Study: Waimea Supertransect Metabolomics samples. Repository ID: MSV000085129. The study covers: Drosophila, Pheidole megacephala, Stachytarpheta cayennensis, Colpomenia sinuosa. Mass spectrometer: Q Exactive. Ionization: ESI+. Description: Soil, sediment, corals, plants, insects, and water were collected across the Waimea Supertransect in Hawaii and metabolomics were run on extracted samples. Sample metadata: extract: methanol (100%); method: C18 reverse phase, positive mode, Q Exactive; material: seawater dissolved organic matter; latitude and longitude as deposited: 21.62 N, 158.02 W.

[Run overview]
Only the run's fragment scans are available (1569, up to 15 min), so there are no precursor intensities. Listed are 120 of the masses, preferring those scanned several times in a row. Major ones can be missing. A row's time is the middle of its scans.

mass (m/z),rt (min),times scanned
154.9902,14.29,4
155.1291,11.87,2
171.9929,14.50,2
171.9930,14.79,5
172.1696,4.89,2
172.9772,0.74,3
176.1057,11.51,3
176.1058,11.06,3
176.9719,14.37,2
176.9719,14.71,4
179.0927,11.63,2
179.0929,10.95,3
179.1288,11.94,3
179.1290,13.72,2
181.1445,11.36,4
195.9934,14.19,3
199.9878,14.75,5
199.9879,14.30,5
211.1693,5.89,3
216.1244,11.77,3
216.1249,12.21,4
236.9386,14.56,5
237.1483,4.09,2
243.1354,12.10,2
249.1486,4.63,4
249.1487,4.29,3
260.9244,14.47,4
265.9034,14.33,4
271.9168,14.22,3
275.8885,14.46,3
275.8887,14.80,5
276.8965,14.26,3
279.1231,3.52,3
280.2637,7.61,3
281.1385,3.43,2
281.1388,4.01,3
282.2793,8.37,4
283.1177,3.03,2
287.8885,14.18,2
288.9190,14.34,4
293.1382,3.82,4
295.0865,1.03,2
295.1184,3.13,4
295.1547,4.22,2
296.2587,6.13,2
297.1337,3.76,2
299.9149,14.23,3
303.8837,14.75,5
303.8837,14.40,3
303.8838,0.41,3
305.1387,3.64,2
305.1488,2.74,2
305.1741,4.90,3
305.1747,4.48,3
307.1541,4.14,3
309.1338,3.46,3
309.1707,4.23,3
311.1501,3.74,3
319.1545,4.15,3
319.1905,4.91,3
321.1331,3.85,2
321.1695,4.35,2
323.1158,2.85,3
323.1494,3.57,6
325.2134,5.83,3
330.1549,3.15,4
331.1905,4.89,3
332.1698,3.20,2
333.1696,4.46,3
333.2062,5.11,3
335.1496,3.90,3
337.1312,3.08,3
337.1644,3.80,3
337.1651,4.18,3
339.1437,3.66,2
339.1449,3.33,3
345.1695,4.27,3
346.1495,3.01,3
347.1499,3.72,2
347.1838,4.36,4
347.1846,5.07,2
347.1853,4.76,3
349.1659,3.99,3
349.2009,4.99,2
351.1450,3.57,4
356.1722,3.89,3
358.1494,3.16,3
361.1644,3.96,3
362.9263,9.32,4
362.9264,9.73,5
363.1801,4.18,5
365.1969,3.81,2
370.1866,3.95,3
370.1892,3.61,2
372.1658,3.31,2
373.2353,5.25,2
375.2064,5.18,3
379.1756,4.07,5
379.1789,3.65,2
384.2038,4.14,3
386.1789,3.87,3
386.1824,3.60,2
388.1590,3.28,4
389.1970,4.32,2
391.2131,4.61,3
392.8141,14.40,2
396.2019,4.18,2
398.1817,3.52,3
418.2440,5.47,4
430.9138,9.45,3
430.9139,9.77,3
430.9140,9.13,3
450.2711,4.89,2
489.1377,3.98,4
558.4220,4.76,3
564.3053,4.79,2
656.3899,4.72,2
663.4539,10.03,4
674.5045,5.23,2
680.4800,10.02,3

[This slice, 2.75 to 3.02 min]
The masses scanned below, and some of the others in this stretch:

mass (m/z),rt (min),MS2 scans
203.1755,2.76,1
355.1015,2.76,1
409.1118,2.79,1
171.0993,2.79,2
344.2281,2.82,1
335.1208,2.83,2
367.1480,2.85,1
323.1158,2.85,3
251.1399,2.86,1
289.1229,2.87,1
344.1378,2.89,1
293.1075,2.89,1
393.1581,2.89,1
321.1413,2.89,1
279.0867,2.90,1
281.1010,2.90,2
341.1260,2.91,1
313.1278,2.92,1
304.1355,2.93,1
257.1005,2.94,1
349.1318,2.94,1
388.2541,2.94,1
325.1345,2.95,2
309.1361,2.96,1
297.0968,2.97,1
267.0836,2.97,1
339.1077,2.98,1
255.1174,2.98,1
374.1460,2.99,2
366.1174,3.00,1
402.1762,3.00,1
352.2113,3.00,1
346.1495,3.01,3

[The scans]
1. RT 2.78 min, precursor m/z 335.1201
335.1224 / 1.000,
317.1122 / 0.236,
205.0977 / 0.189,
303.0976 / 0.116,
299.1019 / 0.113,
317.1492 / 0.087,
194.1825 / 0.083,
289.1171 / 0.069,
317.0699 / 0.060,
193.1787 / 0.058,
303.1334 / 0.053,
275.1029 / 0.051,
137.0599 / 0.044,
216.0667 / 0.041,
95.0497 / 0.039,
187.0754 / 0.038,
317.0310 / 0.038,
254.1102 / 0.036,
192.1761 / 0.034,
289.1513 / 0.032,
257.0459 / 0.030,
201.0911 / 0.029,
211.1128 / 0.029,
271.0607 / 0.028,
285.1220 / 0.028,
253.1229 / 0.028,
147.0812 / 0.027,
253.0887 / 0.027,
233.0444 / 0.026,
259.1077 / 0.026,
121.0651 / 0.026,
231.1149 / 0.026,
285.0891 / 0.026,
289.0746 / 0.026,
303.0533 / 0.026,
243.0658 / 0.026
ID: Losses from the precursor: CH2O2 to 289.1171. By mass alone: 95.0497 C6H7O+. Formula candidates: C14H20N2NaO6+ 0.13.

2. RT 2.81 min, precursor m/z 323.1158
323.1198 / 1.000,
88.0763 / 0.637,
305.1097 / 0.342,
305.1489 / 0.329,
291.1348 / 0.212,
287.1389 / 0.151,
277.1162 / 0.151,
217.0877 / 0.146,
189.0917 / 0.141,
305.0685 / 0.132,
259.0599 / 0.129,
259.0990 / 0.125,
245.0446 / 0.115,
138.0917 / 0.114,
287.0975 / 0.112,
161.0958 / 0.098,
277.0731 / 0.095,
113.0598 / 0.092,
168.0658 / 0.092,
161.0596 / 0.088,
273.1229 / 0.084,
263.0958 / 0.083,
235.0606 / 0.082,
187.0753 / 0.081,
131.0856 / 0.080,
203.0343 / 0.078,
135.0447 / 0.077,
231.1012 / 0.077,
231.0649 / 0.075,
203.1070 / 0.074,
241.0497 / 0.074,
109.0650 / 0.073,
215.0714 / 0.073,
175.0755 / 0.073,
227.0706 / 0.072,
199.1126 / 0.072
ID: Losses from the precursor: HCl to 287.1389, C2H4O2 to 263.0958. By mass alone: 131.0856 C10H11+, 88.0763 C4H10NO+.

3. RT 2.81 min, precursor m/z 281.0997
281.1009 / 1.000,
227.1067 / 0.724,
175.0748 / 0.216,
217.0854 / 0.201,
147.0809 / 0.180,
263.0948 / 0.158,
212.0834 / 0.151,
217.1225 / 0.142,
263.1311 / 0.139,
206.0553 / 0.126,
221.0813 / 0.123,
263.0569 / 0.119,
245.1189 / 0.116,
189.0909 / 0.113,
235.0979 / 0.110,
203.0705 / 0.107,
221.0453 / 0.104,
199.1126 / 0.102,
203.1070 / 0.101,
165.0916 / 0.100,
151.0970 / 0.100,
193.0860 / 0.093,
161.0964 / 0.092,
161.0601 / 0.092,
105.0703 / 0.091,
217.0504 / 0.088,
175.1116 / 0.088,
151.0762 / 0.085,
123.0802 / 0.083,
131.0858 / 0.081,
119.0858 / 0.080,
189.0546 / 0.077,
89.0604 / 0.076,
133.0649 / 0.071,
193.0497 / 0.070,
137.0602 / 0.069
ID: Losses from the precursor: CH2O2 + H2O to 217.0854. By mass alone: 131.0858 C10H11+, 119.0858 C9H11+, 105.0703 C8H9+, 89.0604 C4H9O2+.

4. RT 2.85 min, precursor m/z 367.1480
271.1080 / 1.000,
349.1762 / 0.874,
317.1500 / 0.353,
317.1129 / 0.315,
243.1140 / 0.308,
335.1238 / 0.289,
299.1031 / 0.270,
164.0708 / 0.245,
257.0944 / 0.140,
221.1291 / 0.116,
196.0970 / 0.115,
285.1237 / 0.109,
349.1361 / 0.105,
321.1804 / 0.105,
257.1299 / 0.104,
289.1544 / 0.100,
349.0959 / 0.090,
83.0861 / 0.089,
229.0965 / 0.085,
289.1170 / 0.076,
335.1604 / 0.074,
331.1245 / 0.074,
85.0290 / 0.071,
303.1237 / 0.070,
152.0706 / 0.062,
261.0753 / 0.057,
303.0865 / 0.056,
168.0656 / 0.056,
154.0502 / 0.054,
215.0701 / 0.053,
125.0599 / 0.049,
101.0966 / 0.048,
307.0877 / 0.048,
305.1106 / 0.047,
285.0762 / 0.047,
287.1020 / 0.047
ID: Ion formula probably C21H20FN2O3+. This scan alone may not settle the call.

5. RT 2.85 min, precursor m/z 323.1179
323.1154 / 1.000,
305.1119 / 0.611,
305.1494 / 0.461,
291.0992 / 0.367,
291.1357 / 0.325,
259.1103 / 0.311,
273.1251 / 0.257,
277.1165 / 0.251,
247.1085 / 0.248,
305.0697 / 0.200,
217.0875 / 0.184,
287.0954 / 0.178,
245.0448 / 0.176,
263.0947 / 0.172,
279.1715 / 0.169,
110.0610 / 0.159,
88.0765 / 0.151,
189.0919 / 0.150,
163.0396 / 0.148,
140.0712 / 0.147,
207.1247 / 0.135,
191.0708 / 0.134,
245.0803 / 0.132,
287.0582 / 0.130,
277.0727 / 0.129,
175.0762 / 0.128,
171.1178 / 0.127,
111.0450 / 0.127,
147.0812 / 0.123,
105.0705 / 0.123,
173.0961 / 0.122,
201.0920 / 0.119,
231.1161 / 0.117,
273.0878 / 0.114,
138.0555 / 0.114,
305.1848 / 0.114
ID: By mass alone: 171.1178 C13H15+, 111.0450 C6H7O2+, 110.0610 C6H8NO+, 105.0705 C8H9+, 88.0765 C4H10NO+.

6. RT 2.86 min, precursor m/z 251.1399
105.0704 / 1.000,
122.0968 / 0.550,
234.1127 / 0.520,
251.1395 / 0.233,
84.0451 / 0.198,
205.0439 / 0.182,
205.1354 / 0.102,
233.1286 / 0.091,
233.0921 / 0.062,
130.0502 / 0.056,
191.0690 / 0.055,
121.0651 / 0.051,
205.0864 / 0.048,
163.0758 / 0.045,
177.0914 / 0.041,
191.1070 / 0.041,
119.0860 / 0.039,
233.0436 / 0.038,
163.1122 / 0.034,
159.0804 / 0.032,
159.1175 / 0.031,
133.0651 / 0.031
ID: Ion C13H19N2O3+, likely [M+H]+ of C13H18N2O3; structure open. Estimated probability 0.95. Likely class: Carboxylic acids and derivatives.
Chance of each structure for C13H18N2O3 [M+H]+:
- 2-amino-5-oxo-5-(2-phenylethylamino)pentanoic acid, NC(CCC(=O)NCCc1ccccc1)C(=O)O (in silico): 23%
- something else: 77%
Peak formulas, by exact mass:
- 251.1395 C13H19N2O3+ precursor
- 234.1127 C13H16NO3+
- 233.1286 C13H17N2O2+
- 205.1354 C12H17N2O+
- 205.0864 C12H13O3+
- 191.1070 C12H15O2+
- 177.0914 C11H13O2+
- 163.0758 C10H11O2+
- 130.0502 C5H8NO3+
- 122.0968 C8H12N+
- 121.0651 C8H9O+
- 105.0704 C8H9+
- 84.0451 C4H6NO+

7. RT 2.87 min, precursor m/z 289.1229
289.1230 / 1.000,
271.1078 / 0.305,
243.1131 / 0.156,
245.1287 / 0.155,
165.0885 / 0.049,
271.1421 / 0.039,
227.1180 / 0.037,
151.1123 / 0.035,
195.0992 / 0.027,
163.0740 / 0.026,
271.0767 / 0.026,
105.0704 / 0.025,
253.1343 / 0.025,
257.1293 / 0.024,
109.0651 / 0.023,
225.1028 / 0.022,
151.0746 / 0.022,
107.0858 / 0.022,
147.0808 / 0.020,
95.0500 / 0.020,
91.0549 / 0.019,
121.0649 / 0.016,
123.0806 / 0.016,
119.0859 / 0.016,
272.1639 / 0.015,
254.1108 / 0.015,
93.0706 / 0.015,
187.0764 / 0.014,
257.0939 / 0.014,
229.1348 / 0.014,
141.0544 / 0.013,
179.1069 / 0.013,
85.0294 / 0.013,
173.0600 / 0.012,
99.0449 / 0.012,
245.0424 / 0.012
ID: By mass alone: 119.0859 C9H11+, 107.0858 C8H11+, 105.0704 C8H9+, 95.0500 C6H7O+, 91.0549 C7H7+.

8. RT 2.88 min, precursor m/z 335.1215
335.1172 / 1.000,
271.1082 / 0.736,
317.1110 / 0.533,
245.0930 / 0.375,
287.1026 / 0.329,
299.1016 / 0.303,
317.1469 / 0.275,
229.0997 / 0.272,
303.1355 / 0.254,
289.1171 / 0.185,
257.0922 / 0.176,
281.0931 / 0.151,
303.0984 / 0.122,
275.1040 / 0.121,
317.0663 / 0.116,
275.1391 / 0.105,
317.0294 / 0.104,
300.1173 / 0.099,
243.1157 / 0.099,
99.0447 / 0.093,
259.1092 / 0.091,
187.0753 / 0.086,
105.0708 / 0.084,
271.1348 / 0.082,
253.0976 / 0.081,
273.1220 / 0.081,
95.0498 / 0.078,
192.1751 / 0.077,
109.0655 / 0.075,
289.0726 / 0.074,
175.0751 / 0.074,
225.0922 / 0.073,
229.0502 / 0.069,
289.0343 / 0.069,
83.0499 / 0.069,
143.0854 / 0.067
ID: Losses from the precursor: H2O to 317.1110, 2 H2O to 299.1016, CH2O2 to 289.1171. By mass alone: 143.0854 C11H11+, 109.0655 C7H9O+, 105.0708 C8H9+, 99.0447 C5H7O2+, 95.0498 C6H7O+, 83.0499 C5H7O+.

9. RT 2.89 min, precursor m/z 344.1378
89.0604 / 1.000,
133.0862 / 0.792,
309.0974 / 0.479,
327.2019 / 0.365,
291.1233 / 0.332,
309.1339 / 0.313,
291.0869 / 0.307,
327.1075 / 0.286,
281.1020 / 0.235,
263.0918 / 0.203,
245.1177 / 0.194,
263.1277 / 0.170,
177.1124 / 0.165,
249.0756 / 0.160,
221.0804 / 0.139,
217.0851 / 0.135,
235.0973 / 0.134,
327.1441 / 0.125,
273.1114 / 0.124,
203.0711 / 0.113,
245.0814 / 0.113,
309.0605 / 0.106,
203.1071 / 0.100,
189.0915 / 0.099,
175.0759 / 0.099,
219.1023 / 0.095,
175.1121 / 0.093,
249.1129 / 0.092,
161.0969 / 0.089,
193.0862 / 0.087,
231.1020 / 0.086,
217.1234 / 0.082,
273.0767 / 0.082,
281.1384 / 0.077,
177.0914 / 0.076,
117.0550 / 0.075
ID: By mass alone: 117.0550 C5H9O3+, 89.0604 C4H9O2+. Commonly read as 89.0604 (polyethylene glycol unit), though other structures fit.

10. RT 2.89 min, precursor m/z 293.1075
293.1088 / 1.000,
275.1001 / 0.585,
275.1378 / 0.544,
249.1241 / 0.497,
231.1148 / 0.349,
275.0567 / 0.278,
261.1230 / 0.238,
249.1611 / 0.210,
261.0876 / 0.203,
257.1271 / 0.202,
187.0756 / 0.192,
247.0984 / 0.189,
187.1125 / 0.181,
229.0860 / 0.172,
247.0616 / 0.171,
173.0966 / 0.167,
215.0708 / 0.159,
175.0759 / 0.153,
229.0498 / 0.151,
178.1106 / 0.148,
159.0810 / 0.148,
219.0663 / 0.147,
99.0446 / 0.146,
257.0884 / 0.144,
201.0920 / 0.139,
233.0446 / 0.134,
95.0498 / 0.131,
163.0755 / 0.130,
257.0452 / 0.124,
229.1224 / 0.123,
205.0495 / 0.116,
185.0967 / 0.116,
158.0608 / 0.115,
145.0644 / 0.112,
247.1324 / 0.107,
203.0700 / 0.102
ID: Losses from the precursor: 2 H2O to 257.0884. By mass alone: 99.0446 C5H7O2+, 95.0498 C6H7O+.

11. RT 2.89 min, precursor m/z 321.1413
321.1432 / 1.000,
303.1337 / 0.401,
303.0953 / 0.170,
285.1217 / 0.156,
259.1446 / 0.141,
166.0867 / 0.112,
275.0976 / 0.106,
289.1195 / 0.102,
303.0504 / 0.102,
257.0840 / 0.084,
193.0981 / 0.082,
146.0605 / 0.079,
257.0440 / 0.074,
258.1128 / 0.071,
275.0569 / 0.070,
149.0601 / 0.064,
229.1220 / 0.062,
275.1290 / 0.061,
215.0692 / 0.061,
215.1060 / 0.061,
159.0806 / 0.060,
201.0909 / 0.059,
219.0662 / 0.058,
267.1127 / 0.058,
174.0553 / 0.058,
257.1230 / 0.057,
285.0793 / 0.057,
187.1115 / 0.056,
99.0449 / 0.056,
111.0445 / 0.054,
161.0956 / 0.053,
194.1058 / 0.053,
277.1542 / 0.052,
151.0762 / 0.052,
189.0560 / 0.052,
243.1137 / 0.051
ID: Losses from the precursor: 2 H2O to 285.1217. By mass alone: 99.0449 C5H7O2+.

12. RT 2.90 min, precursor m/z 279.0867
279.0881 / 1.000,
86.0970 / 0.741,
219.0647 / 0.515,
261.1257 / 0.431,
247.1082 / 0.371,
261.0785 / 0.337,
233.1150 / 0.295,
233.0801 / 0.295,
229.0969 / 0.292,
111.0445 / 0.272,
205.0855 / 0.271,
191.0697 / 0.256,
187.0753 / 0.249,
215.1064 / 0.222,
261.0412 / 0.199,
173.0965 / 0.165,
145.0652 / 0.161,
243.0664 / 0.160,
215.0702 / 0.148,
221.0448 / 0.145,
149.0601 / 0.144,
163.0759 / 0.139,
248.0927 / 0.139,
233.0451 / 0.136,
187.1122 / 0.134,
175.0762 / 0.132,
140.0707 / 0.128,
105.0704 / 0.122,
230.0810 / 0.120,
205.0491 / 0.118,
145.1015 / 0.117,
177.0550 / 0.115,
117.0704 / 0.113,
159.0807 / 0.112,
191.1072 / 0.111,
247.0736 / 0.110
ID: Losses from the precursor: 2 H2O to 243.0664, C2H6O to 233.0451. By mass alone: 145.1015 C11H13+, 117.0704 C9H9+, 105.0704 C8H9+, 86.0970 C5H12N+. Commonly read as 86.0970 (leucine or isoleucine immonium), though other structures fit.

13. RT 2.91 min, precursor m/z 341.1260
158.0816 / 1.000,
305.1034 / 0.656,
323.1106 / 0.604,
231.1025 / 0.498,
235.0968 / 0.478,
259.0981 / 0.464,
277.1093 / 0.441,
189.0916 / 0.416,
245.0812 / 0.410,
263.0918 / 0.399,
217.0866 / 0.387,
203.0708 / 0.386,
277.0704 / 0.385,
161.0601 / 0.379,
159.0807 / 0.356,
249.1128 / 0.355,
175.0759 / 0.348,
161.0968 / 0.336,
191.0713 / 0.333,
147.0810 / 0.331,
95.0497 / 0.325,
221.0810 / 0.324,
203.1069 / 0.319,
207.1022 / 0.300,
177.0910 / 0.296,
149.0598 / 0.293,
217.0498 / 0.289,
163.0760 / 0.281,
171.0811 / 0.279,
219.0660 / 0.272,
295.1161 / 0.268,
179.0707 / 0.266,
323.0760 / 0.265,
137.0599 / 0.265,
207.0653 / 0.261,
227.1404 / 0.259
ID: By mass alone: 95.0497 C6H7O+.

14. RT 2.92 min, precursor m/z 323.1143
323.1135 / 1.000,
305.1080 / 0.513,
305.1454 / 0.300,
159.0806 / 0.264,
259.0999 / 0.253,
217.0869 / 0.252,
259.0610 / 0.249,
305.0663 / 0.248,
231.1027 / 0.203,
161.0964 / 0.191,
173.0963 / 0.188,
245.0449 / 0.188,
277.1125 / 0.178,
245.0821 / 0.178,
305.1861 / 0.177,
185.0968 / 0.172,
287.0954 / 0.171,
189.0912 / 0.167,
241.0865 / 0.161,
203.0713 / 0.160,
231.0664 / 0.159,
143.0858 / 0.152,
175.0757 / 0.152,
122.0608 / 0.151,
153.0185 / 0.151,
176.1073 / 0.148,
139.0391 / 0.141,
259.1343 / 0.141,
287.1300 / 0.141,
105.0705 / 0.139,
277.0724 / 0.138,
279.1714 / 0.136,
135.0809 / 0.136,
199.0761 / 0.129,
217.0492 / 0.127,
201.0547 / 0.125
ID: Ion formula probably C16H19O7+. This scan alone may not settle the call. Estimated probability 0.66.
Peak formulas, by exact mass:
- 323.1135 C16H19O7+ precursor
- 277.0724 C14H13O6+
- 259.0610 C14H11O5+
- 245.0821 C14H13O4+
- 245.0449 C13H9O5+
- 241.0865 C15H13O3+
- 231.1027 C14H15O3+
- 231.0664 C13H11O4+
- 217.0869 C13H13O3+
- 217.0492 C12H9O4+
- 203.0713 C12H11O3+
- 201.0547 C12H9O3+
- 199.0761 C13H11O2+
- 189.0912 C12H13O2+
- 185.0968 C13H13O+
- 175.0757 C11H11O2+
- 173.0963 C12H13O+
- 161.0964 C11H13O+
- 159.0806 C11H11O+
- 153.0185 C7H5O4+
- 143.0858 C11H11+
- 139.0391 C7H7O3+
- 135.0809 C9H11O+
- 105.0705 C8H9+

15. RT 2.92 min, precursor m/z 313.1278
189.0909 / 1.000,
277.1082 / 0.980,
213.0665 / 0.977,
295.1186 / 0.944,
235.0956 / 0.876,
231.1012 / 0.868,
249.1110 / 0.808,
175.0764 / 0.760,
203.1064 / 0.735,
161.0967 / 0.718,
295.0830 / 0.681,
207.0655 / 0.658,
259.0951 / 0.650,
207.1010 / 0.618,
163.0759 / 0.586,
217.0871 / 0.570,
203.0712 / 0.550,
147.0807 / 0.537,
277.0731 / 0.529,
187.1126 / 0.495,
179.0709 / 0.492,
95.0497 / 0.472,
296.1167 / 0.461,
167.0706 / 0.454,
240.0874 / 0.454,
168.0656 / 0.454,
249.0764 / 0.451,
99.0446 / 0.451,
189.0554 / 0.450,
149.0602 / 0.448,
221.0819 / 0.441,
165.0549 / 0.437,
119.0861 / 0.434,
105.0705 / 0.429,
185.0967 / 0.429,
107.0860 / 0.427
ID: Probably not a sample metabolite as such: calcium adduct ion, CaC12H26O5Na+. Estimated probability 0.56.

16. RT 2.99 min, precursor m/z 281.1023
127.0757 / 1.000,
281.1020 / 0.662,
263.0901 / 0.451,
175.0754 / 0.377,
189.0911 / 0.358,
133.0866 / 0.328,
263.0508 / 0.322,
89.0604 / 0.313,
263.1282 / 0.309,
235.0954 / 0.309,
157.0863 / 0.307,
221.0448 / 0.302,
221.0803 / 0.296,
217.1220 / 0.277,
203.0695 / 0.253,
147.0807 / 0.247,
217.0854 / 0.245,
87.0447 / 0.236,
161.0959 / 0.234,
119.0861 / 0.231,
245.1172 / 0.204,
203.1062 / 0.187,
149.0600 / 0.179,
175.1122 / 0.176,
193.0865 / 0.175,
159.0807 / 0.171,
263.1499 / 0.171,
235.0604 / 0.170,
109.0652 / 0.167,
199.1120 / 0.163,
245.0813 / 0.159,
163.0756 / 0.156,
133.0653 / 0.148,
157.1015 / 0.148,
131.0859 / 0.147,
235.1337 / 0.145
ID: Ion formula probably C14H17O6+. This scan alone may not settle the call. Estimated probability 0.83.
Peak formulas, by exact mass:
- 281.1020 C14H17O6+ precursor
- 245.0813 C14H13O4+
- 235.0604 C12H11O5+
- 221.0448 C11H9O5+
- 203.1062 C13H15O2+
- 193.0865 C11H13O3+
- 189.0911 C12H13O2+
- 175.1122 C12H15O+
- 175.0754 C11H11O2+
- 163.0756 C10H11O2+
- 161.0959 C11H13O+
- 159.0807 C11H11O+
- 157.1015 C12H13+
- 157.0863 C8H13O3+
- 149.0600 C9H9O2+
- 147.0807 C10H11O+
- 133.0866 C6H13O3+
- 133.0653 C9H9O+
- 131.0859 C10H11+
- 127.0757 C7H11O2+
- 119.0861 C9H11+
- 109.0652 C7H9O+
- 89.0604 C4H9O2+
- 87.0447 C4H7O2+

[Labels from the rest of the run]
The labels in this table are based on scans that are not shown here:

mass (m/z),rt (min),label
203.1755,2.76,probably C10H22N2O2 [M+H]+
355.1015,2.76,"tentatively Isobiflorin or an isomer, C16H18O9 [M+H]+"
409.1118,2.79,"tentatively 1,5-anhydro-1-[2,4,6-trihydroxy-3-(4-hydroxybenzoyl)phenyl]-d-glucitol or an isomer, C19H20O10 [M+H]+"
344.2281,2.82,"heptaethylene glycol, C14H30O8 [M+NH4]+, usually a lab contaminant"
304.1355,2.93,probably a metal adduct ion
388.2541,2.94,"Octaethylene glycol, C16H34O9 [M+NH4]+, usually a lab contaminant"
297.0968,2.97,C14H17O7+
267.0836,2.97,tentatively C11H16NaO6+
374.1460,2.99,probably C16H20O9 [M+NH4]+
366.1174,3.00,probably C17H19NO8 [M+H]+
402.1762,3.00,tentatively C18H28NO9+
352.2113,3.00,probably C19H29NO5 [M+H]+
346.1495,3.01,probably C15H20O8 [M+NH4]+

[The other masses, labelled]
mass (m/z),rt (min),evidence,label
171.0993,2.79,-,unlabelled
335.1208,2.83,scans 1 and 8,unlabelled
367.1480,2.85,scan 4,tentatively C21H20FN2O3+
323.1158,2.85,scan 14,tentatively C16H19O7+
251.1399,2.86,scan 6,probably C13H18N2O3 [M+H]+
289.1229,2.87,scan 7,unlabelled
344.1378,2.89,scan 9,unlabelled
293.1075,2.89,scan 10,unlabelled
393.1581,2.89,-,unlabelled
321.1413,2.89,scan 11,unlabelled
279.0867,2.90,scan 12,unlabelled
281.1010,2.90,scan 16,tentatively C14H17O6+
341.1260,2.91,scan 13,unlabelled
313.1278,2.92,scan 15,probably a calcium adduct ion
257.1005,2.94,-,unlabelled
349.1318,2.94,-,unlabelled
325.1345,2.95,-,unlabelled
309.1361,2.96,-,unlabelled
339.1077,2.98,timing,probably [M+H-H2O]+ of the molecule that gives 374.1460 (C16H20O9)
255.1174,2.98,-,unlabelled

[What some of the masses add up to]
- At 2.99 min, 2 masses probably come from one molecule, C16H20O9: 374.1460 [M+NH4]+ and 339.1077 [M+H-H2O]+.